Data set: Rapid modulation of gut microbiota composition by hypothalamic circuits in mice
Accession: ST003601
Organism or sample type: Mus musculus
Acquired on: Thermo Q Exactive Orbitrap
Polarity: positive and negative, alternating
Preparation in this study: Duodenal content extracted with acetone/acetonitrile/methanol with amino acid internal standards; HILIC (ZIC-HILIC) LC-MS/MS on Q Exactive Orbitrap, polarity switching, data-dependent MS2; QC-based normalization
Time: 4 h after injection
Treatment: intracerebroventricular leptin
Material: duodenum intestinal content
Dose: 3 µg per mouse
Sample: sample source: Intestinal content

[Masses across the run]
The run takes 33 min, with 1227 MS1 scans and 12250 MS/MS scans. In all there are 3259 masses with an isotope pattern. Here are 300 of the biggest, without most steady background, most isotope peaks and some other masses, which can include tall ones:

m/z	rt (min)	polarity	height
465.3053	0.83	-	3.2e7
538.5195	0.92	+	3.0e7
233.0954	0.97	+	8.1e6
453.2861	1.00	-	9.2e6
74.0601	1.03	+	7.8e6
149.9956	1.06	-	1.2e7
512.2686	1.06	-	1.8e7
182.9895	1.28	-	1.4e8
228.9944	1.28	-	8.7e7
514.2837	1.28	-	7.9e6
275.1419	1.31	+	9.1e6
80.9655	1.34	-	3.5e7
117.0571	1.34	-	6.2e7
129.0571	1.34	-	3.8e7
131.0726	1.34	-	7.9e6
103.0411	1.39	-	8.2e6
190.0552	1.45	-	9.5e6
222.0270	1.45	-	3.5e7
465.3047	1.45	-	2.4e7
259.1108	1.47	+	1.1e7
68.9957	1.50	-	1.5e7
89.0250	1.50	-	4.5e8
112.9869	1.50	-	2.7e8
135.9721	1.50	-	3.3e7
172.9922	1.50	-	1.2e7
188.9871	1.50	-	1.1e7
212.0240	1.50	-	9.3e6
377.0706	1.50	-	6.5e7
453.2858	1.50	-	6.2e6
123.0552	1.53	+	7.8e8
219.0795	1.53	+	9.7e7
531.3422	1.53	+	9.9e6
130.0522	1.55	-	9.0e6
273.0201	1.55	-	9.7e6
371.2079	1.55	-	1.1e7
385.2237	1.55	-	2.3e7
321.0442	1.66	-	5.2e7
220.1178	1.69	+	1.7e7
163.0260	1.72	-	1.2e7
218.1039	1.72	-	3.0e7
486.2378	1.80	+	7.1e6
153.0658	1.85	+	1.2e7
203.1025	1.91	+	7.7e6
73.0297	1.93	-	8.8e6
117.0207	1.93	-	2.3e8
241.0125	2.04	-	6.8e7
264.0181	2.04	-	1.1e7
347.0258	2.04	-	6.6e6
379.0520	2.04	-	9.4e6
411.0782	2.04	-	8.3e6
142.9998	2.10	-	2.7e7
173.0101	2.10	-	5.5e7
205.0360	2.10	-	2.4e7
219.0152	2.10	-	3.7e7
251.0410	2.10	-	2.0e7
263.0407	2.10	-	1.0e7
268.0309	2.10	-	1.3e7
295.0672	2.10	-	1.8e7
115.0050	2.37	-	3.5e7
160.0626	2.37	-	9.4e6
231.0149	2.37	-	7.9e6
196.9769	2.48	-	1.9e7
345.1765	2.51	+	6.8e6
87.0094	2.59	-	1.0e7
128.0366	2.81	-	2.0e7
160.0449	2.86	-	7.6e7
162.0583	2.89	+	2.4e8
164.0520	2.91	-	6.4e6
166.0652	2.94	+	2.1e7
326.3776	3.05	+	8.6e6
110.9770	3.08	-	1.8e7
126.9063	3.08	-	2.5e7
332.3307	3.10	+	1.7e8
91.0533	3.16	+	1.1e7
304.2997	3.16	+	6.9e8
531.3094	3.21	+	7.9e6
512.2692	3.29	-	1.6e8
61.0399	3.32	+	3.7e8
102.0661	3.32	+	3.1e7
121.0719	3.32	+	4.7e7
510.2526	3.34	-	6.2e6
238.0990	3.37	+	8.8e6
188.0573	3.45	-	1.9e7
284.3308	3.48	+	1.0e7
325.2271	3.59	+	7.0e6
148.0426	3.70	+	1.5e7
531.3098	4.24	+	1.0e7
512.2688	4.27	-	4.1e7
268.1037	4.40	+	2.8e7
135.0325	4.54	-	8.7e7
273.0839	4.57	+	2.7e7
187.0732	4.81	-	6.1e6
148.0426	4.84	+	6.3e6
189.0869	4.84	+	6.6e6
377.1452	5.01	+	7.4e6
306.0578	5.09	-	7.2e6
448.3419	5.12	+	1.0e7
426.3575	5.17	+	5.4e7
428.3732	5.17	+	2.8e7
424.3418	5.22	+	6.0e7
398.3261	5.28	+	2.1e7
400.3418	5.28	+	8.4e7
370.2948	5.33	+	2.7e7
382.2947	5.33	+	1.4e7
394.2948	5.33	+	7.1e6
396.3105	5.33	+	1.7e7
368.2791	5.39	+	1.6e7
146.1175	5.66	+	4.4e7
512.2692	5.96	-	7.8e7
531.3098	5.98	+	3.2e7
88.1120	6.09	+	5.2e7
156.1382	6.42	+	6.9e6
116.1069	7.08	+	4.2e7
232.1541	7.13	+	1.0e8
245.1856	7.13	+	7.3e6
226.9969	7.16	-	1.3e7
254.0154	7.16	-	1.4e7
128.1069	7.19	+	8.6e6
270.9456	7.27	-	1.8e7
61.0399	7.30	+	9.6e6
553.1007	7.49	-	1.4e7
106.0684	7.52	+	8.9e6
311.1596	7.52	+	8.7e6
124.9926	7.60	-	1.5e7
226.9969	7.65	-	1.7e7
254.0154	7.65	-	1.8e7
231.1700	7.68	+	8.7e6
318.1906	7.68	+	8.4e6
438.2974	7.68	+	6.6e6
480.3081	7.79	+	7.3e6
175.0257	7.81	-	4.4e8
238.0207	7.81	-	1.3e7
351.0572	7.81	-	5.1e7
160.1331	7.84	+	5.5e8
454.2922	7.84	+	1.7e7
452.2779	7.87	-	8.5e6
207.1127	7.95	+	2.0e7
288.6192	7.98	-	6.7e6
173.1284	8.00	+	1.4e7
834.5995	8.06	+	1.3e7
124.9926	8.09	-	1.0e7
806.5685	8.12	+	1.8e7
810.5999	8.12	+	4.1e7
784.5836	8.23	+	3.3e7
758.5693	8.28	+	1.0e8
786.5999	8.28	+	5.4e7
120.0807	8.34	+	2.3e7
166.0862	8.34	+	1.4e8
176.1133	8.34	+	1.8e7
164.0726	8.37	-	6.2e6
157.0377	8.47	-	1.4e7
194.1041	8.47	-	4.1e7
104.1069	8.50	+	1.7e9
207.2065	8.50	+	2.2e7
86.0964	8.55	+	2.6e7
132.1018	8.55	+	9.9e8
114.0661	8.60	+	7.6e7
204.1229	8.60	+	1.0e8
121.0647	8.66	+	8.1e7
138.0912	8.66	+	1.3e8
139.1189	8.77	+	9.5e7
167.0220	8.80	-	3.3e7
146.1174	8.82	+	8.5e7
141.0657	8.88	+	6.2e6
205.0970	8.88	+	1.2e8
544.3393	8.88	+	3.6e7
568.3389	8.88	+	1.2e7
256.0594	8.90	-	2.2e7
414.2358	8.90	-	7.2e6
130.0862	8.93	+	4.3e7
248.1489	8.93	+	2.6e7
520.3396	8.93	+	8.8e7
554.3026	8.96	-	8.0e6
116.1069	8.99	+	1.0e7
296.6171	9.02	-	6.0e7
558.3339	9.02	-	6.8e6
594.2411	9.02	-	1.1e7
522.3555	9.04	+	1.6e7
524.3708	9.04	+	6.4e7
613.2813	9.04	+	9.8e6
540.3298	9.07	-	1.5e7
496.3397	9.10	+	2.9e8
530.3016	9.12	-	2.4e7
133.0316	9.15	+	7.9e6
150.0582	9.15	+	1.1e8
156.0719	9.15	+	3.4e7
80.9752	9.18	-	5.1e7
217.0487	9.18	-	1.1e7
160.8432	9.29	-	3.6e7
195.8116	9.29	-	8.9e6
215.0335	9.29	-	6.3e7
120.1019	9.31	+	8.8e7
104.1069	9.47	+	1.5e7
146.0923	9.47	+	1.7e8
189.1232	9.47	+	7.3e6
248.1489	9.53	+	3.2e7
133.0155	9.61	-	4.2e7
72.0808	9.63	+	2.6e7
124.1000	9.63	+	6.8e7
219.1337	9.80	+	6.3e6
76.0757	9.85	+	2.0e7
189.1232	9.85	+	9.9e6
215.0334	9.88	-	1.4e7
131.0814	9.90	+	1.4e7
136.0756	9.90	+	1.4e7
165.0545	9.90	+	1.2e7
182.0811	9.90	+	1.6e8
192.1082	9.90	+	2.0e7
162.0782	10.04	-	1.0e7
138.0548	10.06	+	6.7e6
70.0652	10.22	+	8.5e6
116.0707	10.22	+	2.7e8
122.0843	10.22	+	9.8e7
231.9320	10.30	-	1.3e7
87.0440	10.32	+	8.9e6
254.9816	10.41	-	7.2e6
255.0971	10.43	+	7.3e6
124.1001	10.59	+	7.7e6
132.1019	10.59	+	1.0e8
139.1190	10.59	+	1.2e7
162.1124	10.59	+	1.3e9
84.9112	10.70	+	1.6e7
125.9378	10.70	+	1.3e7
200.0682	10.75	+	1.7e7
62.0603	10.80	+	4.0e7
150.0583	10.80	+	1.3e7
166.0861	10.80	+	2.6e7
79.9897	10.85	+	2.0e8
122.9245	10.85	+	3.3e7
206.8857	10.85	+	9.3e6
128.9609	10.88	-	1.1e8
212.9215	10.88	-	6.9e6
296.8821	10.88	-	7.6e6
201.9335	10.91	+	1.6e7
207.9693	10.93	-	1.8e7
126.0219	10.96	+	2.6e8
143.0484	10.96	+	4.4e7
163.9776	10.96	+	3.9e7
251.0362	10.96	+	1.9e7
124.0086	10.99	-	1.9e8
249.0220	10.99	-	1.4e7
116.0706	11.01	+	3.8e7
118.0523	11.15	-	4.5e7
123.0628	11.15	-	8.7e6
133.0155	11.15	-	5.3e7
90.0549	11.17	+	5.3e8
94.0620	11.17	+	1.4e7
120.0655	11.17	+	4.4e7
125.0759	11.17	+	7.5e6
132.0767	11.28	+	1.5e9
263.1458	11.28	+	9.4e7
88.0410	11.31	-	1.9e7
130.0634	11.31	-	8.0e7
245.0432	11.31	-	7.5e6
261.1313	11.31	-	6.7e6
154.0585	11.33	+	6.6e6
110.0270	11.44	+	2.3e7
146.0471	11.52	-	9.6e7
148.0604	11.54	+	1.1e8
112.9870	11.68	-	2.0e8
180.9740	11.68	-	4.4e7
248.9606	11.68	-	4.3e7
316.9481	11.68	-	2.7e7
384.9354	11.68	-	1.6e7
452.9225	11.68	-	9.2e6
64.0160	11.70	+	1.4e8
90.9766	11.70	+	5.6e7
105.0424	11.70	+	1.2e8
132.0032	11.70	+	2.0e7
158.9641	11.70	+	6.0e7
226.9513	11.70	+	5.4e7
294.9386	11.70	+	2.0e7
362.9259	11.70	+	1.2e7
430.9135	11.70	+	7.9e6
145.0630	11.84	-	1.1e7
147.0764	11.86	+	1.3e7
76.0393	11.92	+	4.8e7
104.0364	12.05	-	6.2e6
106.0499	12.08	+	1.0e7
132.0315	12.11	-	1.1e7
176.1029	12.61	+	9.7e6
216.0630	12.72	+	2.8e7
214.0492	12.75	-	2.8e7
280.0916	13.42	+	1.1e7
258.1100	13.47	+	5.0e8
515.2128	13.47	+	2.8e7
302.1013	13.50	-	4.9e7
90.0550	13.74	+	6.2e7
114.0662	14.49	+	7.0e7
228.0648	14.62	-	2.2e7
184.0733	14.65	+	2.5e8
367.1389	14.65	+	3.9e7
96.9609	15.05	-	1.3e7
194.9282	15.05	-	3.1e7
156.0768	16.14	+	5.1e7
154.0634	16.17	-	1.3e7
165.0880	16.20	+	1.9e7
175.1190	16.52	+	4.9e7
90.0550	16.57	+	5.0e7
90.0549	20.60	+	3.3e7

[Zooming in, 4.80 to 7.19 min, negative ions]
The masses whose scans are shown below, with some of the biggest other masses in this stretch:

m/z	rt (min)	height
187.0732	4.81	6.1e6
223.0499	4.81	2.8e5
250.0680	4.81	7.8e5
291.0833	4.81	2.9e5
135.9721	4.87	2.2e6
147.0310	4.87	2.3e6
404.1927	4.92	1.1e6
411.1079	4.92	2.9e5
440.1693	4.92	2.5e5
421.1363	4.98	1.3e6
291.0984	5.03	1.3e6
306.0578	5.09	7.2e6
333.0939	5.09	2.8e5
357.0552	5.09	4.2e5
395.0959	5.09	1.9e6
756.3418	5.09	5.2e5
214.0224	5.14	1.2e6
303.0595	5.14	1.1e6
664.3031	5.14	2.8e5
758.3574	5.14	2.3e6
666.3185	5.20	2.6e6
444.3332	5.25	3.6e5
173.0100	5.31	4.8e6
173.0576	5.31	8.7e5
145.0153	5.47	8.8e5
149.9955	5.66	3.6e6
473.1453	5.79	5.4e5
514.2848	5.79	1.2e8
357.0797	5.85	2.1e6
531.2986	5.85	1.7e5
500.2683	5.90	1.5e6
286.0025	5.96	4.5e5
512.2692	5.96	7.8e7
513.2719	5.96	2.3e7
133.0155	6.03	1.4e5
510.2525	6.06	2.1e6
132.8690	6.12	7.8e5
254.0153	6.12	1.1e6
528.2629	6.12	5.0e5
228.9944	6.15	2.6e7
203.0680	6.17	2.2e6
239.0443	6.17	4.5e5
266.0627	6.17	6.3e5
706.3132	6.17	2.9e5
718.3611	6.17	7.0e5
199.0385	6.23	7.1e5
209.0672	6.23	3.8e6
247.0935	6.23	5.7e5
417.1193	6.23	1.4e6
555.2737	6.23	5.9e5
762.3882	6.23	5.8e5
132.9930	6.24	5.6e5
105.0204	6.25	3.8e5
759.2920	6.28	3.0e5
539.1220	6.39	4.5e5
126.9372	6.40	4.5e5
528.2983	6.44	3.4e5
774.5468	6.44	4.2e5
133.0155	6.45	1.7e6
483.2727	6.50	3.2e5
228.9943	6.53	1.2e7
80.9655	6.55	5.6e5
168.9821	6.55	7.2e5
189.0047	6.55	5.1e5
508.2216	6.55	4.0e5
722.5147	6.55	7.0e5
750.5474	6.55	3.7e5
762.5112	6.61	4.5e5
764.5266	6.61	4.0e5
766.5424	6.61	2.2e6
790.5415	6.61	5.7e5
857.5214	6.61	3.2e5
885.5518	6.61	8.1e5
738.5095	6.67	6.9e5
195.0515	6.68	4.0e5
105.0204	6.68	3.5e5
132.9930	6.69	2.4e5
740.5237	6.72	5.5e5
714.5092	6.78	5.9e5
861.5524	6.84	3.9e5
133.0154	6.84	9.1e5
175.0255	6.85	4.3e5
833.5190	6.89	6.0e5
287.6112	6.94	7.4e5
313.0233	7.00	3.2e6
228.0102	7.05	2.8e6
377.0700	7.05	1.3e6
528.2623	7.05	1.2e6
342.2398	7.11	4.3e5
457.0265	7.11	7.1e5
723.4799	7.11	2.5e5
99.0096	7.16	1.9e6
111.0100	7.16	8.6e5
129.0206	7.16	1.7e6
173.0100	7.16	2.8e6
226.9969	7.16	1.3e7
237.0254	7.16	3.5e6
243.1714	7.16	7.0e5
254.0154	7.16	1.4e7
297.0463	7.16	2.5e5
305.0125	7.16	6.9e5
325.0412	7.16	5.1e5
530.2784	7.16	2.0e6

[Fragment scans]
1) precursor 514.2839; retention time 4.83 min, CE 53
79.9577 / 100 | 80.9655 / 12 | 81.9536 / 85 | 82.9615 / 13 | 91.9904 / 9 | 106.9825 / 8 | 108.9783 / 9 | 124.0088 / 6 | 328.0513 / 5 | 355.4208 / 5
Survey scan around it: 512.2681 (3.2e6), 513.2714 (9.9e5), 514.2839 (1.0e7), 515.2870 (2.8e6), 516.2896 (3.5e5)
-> Ion C26H44NO7S-, likely [M-H]- of C26H45NO7S; structure open. Estimated probability 0.84.
Chance of each structure for C26H45NO7S [M-H]-:
- taurohyocholic acid, CC(CCC(=O)NCCS(=O)(=O)O)C1CCC2C3C(O)C(O)C4CC(O)CCC4(C)C3CCC12C (7%)
- Taurocholic acid, CC(CCC(=O)NCCS(=O)(=O)O)C1CCC2C3C(O)CC4CC(O)CCC4(C)C3CC(O)C12C (6%)
- CC(CCC(=O)NCCS(=O)(=O)O)C1CCC2C3(O)CCC4CC(O)CCC4(C)C3CC(O)C12C (4%)
- not listed (83%)
Peak formulas, by exact mass:
- m/z 80.9655 HO3S-

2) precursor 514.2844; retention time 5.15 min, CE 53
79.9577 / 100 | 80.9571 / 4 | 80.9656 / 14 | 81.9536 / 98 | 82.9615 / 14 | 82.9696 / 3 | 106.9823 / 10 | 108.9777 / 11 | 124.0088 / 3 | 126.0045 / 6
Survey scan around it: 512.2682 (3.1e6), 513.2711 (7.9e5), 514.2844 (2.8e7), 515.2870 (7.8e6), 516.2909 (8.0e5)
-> Ion C26H44NO7S-, likely [M-H]- of C26H45NO7S; structure open. Estimated probability 0.85. Likely class: Steroids and steroid derivatives.
Chance of each structure for C26H45NO7S [M-H]-:
- taurohyocholic acid, CC(CCC(=O)NCCS(=O)(=O)O)C1CCC2C3C(O)C(O)C4CC(O)CCC4(C)C3CCC12C (7%)
- Taurocholic acid, CC(CCC(=O)NCCS(=O)(=O)O)C1CCC2C3C(O)CC4CC(O)CCC4(C)C3CC(O)C12C (6%)
- CC(CCC(=O)NCCS(=O)(=O)O)C1CCC2C3(O)CCC4CC(O)CCC4(C)C3CC(O)C12C (4%)
- not listed (83%)
Peak formulas, by exact mass:
- m/z 80.9656 HO3S-
- m/z 126.0045 CH4NO6-

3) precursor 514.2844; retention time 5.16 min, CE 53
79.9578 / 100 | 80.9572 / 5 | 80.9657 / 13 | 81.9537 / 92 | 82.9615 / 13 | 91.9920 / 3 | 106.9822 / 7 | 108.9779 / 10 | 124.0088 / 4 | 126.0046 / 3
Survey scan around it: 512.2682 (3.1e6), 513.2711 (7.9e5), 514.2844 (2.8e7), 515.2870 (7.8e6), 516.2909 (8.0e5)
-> Ion C26H44NO7S-, likely [M-H]- of C26H45NO7S; structure open. Estimated probability 0.85.
Chance of each structure for C26H45NO7S [M-H]-:
- taurohyocholic acid, CC(CCC(=O)NCCS(=O)(=O)O)C1CCC2C3C(O)C(O)C4CC(O)CCC4(C)C3CCC12C (7%)
- Taurocholic acid, CC(CCC(=O)NCCS(=O)(=O)O)C1CCC2C3C(O)CC4CC(O)CCC4(C)C3CC(O)C12C (6%)
- CC(CCC(=O)NCCS(=O)(=O)O)C1CCC2C3(O)CCC4CC(O)CCC4(C)C3CC(O)C12C (4%)
- not listed (83%)
Peak formulas, by exact mass:
- m/z 80.9657 HO3S-

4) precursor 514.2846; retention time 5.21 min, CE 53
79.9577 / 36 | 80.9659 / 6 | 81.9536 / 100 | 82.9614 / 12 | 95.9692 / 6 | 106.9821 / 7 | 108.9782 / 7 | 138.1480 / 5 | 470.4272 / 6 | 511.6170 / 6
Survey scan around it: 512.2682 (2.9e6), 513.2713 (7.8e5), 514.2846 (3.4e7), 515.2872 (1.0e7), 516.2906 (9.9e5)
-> Tentative composition C26H44NO7S-. Some main peaks are unassigned, so the spectrum may be mixed.

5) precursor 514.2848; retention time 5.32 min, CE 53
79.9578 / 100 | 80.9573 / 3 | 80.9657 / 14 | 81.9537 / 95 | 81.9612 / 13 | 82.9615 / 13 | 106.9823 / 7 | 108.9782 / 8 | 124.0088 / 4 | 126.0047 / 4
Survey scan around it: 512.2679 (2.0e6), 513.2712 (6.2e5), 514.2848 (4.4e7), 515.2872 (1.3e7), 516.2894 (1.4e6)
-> Likely Taurocholic acid, CC(CCC(=O)NCCS(=O)(=O)O)C1CCC2C3C(O)CC4CC(O)CCC4(C)C3CC(O)C12C or a close isomer (C26H45NO7S, [M-H]-). Some main peaks are unassigned, so the spectrum may be mixed.

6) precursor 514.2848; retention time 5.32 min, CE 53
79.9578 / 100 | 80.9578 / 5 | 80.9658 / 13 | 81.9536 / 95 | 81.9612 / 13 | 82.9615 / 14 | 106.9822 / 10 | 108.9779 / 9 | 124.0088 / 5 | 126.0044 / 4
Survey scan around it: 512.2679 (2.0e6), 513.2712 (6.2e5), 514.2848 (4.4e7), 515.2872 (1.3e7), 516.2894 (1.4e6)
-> Likely Taurocholic acid, CC(CCC(=O)NCCS(=O)(=O)O)C1CCC2C3C(O)CC4CC(O)CCC4(C)C3CC(O)C12C or a close isomer (C26H45NO7S, [M-H]-).

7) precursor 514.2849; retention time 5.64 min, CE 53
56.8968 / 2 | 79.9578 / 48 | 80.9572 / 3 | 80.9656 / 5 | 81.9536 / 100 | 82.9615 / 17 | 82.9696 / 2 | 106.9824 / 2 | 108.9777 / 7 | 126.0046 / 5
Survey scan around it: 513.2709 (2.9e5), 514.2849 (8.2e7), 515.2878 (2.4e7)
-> Tentative composition C26H44NO7S-. Some main peaks are unassigned, so the spectrum may be mixed.

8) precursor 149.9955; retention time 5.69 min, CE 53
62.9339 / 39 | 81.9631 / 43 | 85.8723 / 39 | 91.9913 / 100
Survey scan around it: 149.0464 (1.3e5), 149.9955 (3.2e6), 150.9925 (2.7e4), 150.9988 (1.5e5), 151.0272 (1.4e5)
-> Likely inorganic or metal-containing ion. Estimated probability 0.65.

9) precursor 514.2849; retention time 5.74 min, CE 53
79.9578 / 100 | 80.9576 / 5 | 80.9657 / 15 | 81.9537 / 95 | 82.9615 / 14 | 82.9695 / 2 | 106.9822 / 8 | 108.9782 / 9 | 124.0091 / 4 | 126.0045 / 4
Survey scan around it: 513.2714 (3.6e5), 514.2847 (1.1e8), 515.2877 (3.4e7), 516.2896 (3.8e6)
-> Ion C26H44NO7S-, likely [M-H]- of C26H45NO7S; structure open. Estimated probability 0.85.
Chance of each structure for C26H45NO7S [M-H]-:
- taurohyocholic acid, CC(CCC(=O)NCCS(=O)(=O)O)C1CCC2C3C(O)C(O)C4CC(O)CCC4(C)C3CCC12C (7%)
- Taurocholic acid, CC(CCC(=O)NCCS(=O)(=O)O)C1CCC2C3C(O)CC4CC(O)CCC4(C)C3CC(O)C12C (6%)
- CC(CCC(=O)NCCS(=O)(=O)O)C1CCC2C3(O)CCC4CC(O)CCC4(C)C3CC(O)C12C (4%)
- not listed (83%)
Peak formulas, by exact mass:
- m/z 80.9657 HO3S-
- m/z 126.0045 CH4NO6-

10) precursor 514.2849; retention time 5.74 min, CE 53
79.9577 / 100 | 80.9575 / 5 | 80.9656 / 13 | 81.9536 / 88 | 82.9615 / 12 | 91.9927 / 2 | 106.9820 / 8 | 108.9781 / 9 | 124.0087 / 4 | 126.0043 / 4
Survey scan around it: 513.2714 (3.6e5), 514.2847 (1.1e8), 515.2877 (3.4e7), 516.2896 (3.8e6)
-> Ion C26H44NO7S-, likely [M-H]- of C26H45NO7S; structure open. Estimated probability 0.85.
Chance of each structure for C26H45NO7S [M-H]-:
- taurohyocholic acid, CC(CCC(=O)NCCS(=O)(=O)O)C1CCC2C3C(O)C(O)C4CC(O)CCC4(C)C3CCC12C (7%)
- Taurocholic acid, CC(CCC(=O)NCCS(=O)(=O)O)C1CCC2C3C(O)CC4CC(O)CCC4(C)C3CC(O)C12C (6%)
- CC(CCC(=O)NCCS(=O)(=O)O)C1CCC2C3(O)CCC4CC(O)CCC4(C)C3CC(O)C12C (4%)
- not listed (83%)
Peak formulas, by exact mass:
- m/z 80.9656 HO3S-

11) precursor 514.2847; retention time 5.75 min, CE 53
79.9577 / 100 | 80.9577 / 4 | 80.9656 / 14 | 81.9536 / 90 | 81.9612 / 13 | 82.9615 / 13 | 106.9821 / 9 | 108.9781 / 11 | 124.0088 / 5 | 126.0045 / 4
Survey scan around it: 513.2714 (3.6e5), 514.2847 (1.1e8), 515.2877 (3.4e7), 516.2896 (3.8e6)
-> Ion C26H44NO7S-, likely [M-H]- of C26H45NO7S; structure open. Estimated probability 0.85.
Chance of each structure for C26H45NO7S [M-H]-:
- taurohyocholic acid, CC(CCC(=O)NCCS(=O)(=O)O)C1CCC2C3C(O)C(O)C4CC(O)CCC4(C)C3CCC12C (7%)
- Taurocholic acid, CC(CCC(=O)NCCS(=O)(=O)O)C1CCC2C3C(O)CC4CC(O)CCC4(C)C3CC(O)C12C (6%)
- CC(CCC(=O)NCCS(=O)(=O)O)C1CCC2C3(O)CCC4CC(O)CCC4(C)C3CC(O)C12C (4%)
- not listed (83%)
Peak formulas, by exact mass:
- m/z 80.9656 HO3S-
- m/z 126.0045 CH4NO6-

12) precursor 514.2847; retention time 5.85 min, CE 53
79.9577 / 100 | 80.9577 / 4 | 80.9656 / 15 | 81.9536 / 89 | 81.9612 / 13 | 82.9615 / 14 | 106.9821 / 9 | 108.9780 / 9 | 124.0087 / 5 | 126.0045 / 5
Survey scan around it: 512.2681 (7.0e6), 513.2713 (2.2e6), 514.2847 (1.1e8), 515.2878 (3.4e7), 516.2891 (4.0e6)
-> Likely Taurocholic acid, CC(CCC(=O)NCCS(=O)(=O)O)C1CCC2C3C(O)CC4CC(O)CCC4(C)C3CC(O)C12C or a close isomer (C26H45NO7S, [M-H]-). Some main peaks are unassigned, so the spectrum may be mixed.

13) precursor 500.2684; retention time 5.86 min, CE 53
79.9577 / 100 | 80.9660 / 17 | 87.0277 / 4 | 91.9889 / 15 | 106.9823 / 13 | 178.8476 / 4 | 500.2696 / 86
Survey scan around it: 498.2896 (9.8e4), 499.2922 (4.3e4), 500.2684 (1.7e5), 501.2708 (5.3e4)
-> Likely CC(CC(=O)NCCS(=O)(=O)O)C1CCC2C3C(O)CC4CC(O)CCC4(C)C3CC(O)C12C or a close isomer (C25H43NO7S, [M-H]-). Estimated probability 0.84.
Chance of each structure for C25H43NO7S [M-H]-:
- CC(CC(=O)NCCS(=O)(=O)O)C1CCC2C3C(O)CC4CC(O)CCC4(C)C3CC(O)C12C (16%)
- CC(CC(=O)NCCS(=O)(=O)O)C1CCC2C3C(O)C(O)C4CC(O)CCC4(C)C3CCC12C (in silico) (4%)
- CC12CCC(O)CC1CC(O)C1C2CC(O)C2(C)C(CCCC(=O)NCCS(=O)(=O)O)CCC12 (3%)
- not listed (77%)
Peak formulas, by exact mass:
- m/z 80.9660 HO3S-
- m/z 87.0277 C4H7S-
- m/z 500.2696 C25H42NO7S- precursor

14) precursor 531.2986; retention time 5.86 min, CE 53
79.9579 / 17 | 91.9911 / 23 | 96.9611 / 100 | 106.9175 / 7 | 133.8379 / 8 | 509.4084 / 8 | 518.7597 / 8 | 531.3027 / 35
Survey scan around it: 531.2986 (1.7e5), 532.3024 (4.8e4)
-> Ion C27H47O8S-, likely [M-H]- of C27H48O8S; structure open. Estimated probability 0.80.
Chance of each structure for C27H48O8S [M-H]-:
- CC(C)C(O)CCC(C)C1CC(OS(=O)(=O)O)C2C3CC(O)C4(O)CC(O)CCC4(C)C3CCC12C (12%)
- 5b-Cyprinol sulfate, CC(CCCC(CO)COS(=O)(=O)O)C1CCC2C3C(O)CC4CC(O)CCC4(C)C3CC(O)C12C (8%)
- CC(C)CCCC(C)C1C(OS(=O)(=O)O)C(O)C2C3CC(O)C4(O)CC(O)CCC4(C)C3CCC21C (5%)
- CC(CCCC(CO)COS(=O)(=O)O)C1CCC2C3C(O)CC4CC(O)CCC4(C)C3C(O)CC12C (4%)
- CC(C)C(CCC(C)C1CC(O)C2C3CC(O)C4(O)CC(O)CCC4(C)C3CCC12C)OS(=O)(=O)O (3%)
- not listed (68%)
Peak formulas, by exact mass:
- m/z 96.9611 HO4S-
- m/z 531.3027 C27H47O8S- precursor

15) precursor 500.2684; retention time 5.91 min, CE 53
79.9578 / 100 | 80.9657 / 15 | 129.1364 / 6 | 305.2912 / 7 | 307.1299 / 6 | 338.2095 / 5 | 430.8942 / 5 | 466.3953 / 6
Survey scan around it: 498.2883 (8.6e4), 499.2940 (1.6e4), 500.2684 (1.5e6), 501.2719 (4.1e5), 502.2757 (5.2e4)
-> Tentative composition C25H42NO7S-. Estimated probability 0.69.
Chance of each structure for C25H43NO7S [M-H]-:
- CC(CC(=O)NCCS(=O)(=O)O)C1CCC2C3C(O)CC4CC(O)CCC4(C)C3CC(O)C12C (17%)
- COC(=O)CCC(C)C1CCC2C3C(NS(=O)(=O)O)CC4CC(O)CCC4(C)C3CC(O)C12C (5%)
- CCCCCCCCCCCCC(OC(=O)NCCCS(=O)(=O)O)c1ccc(OC)c(OC)c1 (3%)
- not listed (75%)
Peak formulas, by exact mass:
- m/z 80.9657 HO3S-

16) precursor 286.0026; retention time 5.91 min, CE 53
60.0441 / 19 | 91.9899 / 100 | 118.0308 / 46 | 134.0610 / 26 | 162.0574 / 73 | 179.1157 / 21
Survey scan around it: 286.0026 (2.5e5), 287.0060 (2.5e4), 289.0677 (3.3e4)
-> Tentative composition C10H8NO7S-. This scan alone may not settle the call. Estimated probability 0.90.
Chance of each structure for C10H9NO7S [M-H]-:
- O=C(O)CC1C(=O)Nc2ccc(OS(=O)(=O)O)cc21 (in silico) (11%)
- not listed (89%)
Peak formulas, by exact mass:
- m/z 118.0308 C7H4NO-
- m/z 134.0610 C8H8NO-

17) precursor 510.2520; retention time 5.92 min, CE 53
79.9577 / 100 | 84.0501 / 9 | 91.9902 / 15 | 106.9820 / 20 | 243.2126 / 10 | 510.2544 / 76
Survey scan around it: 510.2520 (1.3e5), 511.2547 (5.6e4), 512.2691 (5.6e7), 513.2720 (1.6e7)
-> Tentative composition C26H40NO7S-. Estimated probability 0.68. Likely class: Steroids and steroid derivatives.
Peak formulas, by exact mass:
- m/z 243.2126 C18H27-
- m/z 510.2544 C26H40NO7S- precursor

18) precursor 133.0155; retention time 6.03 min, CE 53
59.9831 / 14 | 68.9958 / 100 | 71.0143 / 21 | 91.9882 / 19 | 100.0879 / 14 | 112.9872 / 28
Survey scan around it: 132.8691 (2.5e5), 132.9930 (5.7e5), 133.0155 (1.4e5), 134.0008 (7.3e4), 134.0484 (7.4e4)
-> Tentative composition C5HN4O-. This scan alone may not settle the call. Some main peaks are unassigned, so the spectrum may be mixed. The spectrum may be mixed.

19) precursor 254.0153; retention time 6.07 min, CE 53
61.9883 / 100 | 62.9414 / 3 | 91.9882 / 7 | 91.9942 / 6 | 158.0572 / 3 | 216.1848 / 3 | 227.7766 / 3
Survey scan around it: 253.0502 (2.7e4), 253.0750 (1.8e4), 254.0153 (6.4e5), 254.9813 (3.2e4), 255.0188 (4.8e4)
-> Formula candidates: C7H12NO5S2-, score 0.13.

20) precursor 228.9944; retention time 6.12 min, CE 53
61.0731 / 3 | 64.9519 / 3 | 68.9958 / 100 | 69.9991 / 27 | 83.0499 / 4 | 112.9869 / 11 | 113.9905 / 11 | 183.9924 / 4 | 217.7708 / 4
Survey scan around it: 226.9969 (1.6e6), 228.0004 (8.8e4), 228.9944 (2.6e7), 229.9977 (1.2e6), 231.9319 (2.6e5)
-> Composition C4H3F6O4-; not identified further. This scan alone may not settle the call. Estimated probability 0.97.
Peak formulas, by exact mass:
- m/z 68.9958 CF3-

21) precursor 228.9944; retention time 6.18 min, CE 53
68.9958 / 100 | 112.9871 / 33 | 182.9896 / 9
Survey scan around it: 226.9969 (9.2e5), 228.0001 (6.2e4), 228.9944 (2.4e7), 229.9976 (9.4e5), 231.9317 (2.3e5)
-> Composition C4H3F6O4-; not identified further. Estimated probability 0.99. Likely class: Organooxygen compounds.
Peak formulas, by exact mass:
- m/z 68.9958 CF3-
- m/z 182.9896 C3HF6O2-

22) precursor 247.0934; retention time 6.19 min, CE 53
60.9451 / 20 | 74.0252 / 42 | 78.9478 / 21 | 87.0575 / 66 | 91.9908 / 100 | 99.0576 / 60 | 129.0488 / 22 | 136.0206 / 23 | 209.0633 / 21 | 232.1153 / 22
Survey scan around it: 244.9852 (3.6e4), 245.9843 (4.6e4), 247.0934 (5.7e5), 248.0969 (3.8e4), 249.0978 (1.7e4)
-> Ion C9H15N2O6-, likely [M-H]- of C9H16N2O6; structure open.

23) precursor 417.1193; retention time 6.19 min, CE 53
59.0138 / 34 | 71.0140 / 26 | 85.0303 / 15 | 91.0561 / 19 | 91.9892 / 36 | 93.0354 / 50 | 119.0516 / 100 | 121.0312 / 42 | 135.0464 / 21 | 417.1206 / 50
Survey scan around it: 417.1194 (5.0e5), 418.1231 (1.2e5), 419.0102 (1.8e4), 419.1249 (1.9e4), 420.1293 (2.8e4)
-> Tentative composition C21H21O9-.

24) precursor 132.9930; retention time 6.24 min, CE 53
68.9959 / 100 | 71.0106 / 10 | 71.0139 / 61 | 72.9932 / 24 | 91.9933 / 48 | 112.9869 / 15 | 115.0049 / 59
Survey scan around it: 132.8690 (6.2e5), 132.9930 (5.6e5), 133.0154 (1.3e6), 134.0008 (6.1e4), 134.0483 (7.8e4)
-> By mass alone: 71.0139 C3H3O2-. The spectrum may be mixed.

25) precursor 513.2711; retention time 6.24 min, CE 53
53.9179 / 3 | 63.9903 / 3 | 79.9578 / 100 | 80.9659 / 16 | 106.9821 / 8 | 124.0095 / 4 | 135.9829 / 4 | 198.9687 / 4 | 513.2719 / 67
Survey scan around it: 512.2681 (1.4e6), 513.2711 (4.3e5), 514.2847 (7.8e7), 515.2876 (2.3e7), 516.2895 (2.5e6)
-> Ion C26H42NO7S-, likely [M-H]- of C26H43NO7S; structure open. The selected precursor is its M+1 isotope peak. Estimated probability 0.83.

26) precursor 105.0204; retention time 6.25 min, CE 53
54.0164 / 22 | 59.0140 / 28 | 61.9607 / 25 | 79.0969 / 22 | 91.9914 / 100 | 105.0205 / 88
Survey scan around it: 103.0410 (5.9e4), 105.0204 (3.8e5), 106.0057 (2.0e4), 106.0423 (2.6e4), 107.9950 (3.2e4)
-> Precursor loses CH2O2 to 59.0140. By mass alone: 59.0140 C2H3O2-.

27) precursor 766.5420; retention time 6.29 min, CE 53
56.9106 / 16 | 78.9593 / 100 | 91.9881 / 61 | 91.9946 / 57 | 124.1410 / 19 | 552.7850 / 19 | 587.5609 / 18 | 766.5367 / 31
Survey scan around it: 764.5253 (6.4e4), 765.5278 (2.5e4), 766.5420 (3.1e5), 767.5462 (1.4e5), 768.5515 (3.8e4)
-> Tentative composition C43H77NO8P-. This scan alone may not settle the call. Some main peaks are unassigned, so the spectrum may be mixed.

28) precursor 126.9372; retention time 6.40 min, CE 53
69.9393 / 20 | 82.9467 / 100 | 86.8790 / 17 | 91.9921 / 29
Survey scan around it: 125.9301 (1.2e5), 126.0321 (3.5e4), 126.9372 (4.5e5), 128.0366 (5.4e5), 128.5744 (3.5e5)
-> Likely inorganic or metal-containing ion. Estimated probability 0.65.

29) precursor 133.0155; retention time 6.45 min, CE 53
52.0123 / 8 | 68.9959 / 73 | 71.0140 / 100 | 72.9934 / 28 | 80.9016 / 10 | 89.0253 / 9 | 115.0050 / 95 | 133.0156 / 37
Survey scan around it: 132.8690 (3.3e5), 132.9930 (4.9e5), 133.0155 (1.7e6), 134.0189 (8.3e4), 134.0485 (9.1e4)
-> Tentative composition C5HN4O-. This scan alone may not settle the call.

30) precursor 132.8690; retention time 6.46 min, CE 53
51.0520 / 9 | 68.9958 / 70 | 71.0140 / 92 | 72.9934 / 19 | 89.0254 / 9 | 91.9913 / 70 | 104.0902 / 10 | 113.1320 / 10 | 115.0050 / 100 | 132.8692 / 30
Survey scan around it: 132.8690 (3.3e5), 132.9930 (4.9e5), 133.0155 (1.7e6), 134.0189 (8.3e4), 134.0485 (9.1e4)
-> Unassigned. The spectrum may be mixed.

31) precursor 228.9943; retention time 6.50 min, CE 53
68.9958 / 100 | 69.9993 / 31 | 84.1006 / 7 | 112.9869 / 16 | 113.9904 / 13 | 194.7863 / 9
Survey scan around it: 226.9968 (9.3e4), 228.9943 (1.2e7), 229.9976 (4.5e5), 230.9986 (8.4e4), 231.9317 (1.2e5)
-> Composition C4H3F6O4-; not identified further. This scan alone may not settle the call. Estimated probability 0.97.
Peak formulas, by exact mass:
- m/z 68.9958 CF3-

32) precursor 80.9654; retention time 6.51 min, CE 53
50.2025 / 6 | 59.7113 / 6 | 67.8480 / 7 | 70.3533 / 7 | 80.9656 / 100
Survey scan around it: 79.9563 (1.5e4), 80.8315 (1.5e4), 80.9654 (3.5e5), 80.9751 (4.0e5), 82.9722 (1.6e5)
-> Tentative composition HO3S-. May be an in-source fragment. The spectrum may be mixed.

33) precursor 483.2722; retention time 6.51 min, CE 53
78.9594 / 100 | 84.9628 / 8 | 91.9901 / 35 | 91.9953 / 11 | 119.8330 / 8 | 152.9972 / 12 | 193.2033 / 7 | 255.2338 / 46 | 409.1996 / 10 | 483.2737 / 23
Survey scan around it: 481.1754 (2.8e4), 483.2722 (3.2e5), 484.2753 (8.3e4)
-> Tentatively the lipid LPG 16:0 (C22H45O9P, [M-H]-). Estimated probability 0.54.
Peak formulas, by exact mass:
- m/z 78.9594 O3P-
- m/z 255.2338 C16H31O2-
- m/z 409.1996 C18H34O8P-
- m/z 483.2737 C22H44O9P- precursor

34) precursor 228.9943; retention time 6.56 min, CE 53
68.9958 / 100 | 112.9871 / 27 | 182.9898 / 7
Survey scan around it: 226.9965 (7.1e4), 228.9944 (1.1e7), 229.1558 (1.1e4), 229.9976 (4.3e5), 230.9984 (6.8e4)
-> Tentative composition C4H3F6O4-. Estimated probability 0.84.
Peak formulas, by exact mass:
- m/z 68.9958 CF3-

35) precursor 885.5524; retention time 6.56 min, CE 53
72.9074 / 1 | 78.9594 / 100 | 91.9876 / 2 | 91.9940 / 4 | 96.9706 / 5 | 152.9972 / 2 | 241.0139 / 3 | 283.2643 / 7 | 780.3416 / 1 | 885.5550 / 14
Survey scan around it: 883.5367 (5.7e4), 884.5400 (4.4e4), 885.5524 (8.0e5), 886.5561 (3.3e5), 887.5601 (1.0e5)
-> Likely the lipid PI 38:4 (C47H83O13P, [M-H]-). Estimated probability 0.82.
Peak formulas, by exact mass:
- m/z 78.9594 O3P-
- m/z 96.9706 H2O4P-
- m/z 283.2643 C18H35O2-
- m/z 885.5550 C47H82O13P- precursor

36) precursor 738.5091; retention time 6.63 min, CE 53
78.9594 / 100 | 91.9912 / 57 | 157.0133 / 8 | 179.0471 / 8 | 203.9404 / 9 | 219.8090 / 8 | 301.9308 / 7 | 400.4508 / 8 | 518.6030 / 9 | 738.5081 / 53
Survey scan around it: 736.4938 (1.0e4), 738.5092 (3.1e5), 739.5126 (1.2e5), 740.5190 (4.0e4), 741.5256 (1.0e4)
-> Tentative composition C41H73NO8P-. This scan alone may not settle the call. Estimated probability 0.81.
Peak formulas, by exact mass:
- m/z 78.9594 O3P-
- m/z 179.0471 C6H12O4P-
- m/z 738.5081 C41H73NO8P- precursor

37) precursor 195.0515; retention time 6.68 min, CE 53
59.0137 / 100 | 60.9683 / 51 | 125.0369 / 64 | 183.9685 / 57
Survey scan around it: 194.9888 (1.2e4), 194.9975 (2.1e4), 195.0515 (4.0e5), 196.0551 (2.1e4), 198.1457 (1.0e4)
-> Tentative composition C6H11O7-. This scan alone may not settle the call. Some main peaks are unassigned, so the spectrum may be mixed.

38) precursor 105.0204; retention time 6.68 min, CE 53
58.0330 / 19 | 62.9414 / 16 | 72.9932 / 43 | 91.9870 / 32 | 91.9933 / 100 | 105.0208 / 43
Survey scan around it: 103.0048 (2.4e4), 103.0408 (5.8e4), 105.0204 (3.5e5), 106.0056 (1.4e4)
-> Precursor loses CH4O to 72.9932. By mass alone: 72.9932 C2HO3-.

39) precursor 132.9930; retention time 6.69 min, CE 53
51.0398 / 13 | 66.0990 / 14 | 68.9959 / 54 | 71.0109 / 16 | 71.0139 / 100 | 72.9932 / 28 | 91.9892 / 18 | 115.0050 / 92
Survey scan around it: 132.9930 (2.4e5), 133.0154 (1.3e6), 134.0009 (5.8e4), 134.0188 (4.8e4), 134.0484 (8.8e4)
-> By mass alone: 71.0139 C3H3O2-. The spectrum may be mixed.

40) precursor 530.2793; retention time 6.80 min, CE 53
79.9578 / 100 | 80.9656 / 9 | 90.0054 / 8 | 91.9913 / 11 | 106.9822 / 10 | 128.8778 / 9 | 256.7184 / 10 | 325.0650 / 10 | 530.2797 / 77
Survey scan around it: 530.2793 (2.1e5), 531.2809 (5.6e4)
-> Formula candidates: C26H44NO8S-, score 0.13.

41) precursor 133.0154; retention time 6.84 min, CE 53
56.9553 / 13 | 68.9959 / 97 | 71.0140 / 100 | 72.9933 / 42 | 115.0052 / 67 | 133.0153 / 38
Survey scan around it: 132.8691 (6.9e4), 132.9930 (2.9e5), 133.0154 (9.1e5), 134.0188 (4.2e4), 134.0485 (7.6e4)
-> Tentative composition C5HN4O-. This scan alone may not settle the call. Some main peaks are unassigned, so the spectrum may be mixed.

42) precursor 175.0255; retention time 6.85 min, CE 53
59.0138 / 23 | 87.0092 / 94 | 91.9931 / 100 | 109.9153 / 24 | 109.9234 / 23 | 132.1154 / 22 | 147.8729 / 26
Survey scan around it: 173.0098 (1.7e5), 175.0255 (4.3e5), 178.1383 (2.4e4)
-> Possibly a dimer of the ion at 87.0092. By mass alone: 87.0092 C3H3O3-, 59.0138 C2H3O2-.

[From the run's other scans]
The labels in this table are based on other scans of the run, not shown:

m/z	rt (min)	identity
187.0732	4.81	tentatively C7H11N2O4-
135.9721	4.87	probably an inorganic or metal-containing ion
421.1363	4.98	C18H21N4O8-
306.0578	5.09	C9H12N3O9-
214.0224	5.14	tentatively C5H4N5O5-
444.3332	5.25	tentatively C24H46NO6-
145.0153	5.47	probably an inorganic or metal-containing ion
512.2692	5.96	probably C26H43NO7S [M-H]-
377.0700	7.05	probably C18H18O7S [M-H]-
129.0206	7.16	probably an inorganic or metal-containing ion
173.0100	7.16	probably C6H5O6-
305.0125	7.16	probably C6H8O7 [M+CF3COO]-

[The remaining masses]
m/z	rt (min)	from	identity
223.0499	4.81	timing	probably [M+Cl]- of the molecule that gives 187.0732 (tentatively C7H12N2O4)
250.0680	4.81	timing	probably [M+NO3]- of the molecule that gives 187.0732 (tentatively C7H12N2O4)
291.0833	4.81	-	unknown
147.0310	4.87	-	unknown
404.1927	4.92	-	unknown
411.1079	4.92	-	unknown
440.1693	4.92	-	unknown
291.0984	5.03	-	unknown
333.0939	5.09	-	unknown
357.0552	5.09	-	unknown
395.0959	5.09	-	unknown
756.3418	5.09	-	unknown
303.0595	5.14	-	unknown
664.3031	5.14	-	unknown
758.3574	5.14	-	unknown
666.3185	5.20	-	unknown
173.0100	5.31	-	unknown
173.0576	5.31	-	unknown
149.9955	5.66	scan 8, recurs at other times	probably an inorganic or metal-containing ion (perhaps background, or a peak's tail)
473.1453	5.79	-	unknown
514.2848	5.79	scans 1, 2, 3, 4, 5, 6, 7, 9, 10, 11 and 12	likely Taurocholic acid or an isomer, C26H45NO7S [M-H]- (the spectrum may be mixed)
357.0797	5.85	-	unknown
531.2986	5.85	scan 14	probably C27H48O8S [M-H]-
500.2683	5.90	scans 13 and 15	likely CC(CC(=O)NCCS(=O)(=O)O)C1CCC2C3C(O)CC4CC(O)CCC4(C)C3CC(O)C12C or an isomer, C25H43NO7S [M-H]-
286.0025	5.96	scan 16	tentatively C10H8NO7S-
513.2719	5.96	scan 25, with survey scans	probably an isotope peak of 512.2692
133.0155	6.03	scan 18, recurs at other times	tentatively C5HN4O- (the spectrum may be mixed) (perhaps background, or a peak's tail)
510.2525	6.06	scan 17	tentatively C26H40NO7S-
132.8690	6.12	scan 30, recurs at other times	unknown (perhaps background, or a peak's tail)
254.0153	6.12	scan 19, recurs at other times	unknown (perhaps background, or a peak's tail)
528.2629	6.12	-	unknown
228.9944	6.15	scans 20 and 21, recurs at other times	probably C4H3F6O4- (perhaps background, or a peak's tail)
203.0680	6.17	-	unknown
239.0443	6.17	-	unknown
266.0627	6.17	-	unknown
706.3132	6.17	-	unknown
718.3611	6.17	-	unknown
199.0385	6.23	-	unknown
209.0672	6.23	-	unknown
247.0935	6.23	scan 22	probably C9H16N2O6 [M-H]-
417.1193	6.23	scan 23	tentatively C21H21O9-
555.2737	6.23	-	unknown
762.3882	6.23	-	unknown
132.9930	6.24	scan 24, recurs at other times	unknown (perhaps background, or a peak's tail)
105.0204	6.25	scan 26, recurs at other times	unknown (perhaps background, or a peak's tail)
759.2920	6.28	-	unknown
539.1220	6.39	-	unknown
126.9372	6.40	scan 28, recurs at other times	probably an inorganic or metal-containing ion (perhaps background, or a peak's tail)
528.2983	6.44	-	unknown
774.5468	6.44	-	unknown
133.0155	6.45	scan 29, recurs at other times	tentatively C5HN4O- (perhaps background, or a peak's tail)
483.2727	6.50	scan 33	tentatively LPG 16:0, C22H45O9P [M-H]-
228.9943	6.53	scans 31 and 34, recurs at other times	probably C4H3F6O4- (perhaps background, or a peak's tail)
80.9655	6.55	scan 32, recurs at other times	tentatively HO3S- (the spectrum may be mixed) (perhaps background, or a peak's tail)
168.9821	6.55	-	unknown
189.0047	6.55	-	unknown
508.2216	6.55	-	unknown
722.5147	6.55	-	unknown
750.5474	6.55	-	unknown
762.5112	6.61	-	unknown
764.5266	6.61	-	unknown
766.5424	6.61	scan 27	tentatively C43H77NO8P- (the spectrum may be mixed)
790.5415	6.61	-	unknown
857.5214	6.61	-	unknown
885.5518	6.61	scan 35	likely PI 38:4, C47H83O13P [M-H]-
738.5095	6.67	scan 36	tentatively C41H73NO8P-
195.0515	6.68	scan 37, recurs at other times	tentatively C6H11O7- (the spectrum may be mixed) (perhaps background, or a peak's tail)
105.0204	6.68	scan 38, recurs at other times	unknown (perhaps background, or a peak's tail)
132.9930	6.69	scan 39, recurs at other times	unknown (perhaps background, or a peak's tail)
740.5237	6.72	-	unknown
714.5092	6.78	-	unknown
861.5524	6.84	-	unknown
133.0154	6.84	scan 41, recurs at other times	tentatively C5HN4O- (the spectrum may be mixed) (perhaps background, or a peak's tail)
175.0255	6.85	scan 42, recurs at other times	unknown (perhaps background, or a peak's tail)
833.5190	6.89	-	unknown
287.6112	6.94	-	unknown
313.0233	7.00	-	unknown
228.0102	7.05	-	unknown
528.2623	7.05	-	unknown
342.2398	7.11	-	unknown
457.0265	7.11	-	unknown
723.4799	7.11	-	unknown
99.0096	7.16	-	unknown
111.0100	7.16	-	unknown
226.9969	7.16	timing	probably [M+Cl]- of the molecule that gives 305.0125 (C6H8O7)
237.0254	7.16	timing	probably [M+HCOO]- of the molecule that gives 305.0125 (C6H8O7)
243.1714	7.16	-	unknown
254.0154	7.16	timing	probably [M+NO3]- of the molecule that gives 305.0125 (C6H8O7)
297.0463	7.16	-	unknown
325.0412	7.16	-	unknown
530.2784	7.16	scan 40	unknown

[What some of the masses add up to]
- At 4.81 min, 3 masses probably come from one molecule, C7H12N2O4: 187.0732 [M-H]-, 223.0499 [M+Cl]- and 250.0680 [M+NO3]-.
- At 7.16 min, 4 masses probably come from one molecule, C6H8O7: 305.0125 [M+CF3COO]-, 237.0254 [M+HCOO]-, 226.9969 [M+Cl]- and 254.0154 [M+NO3]-.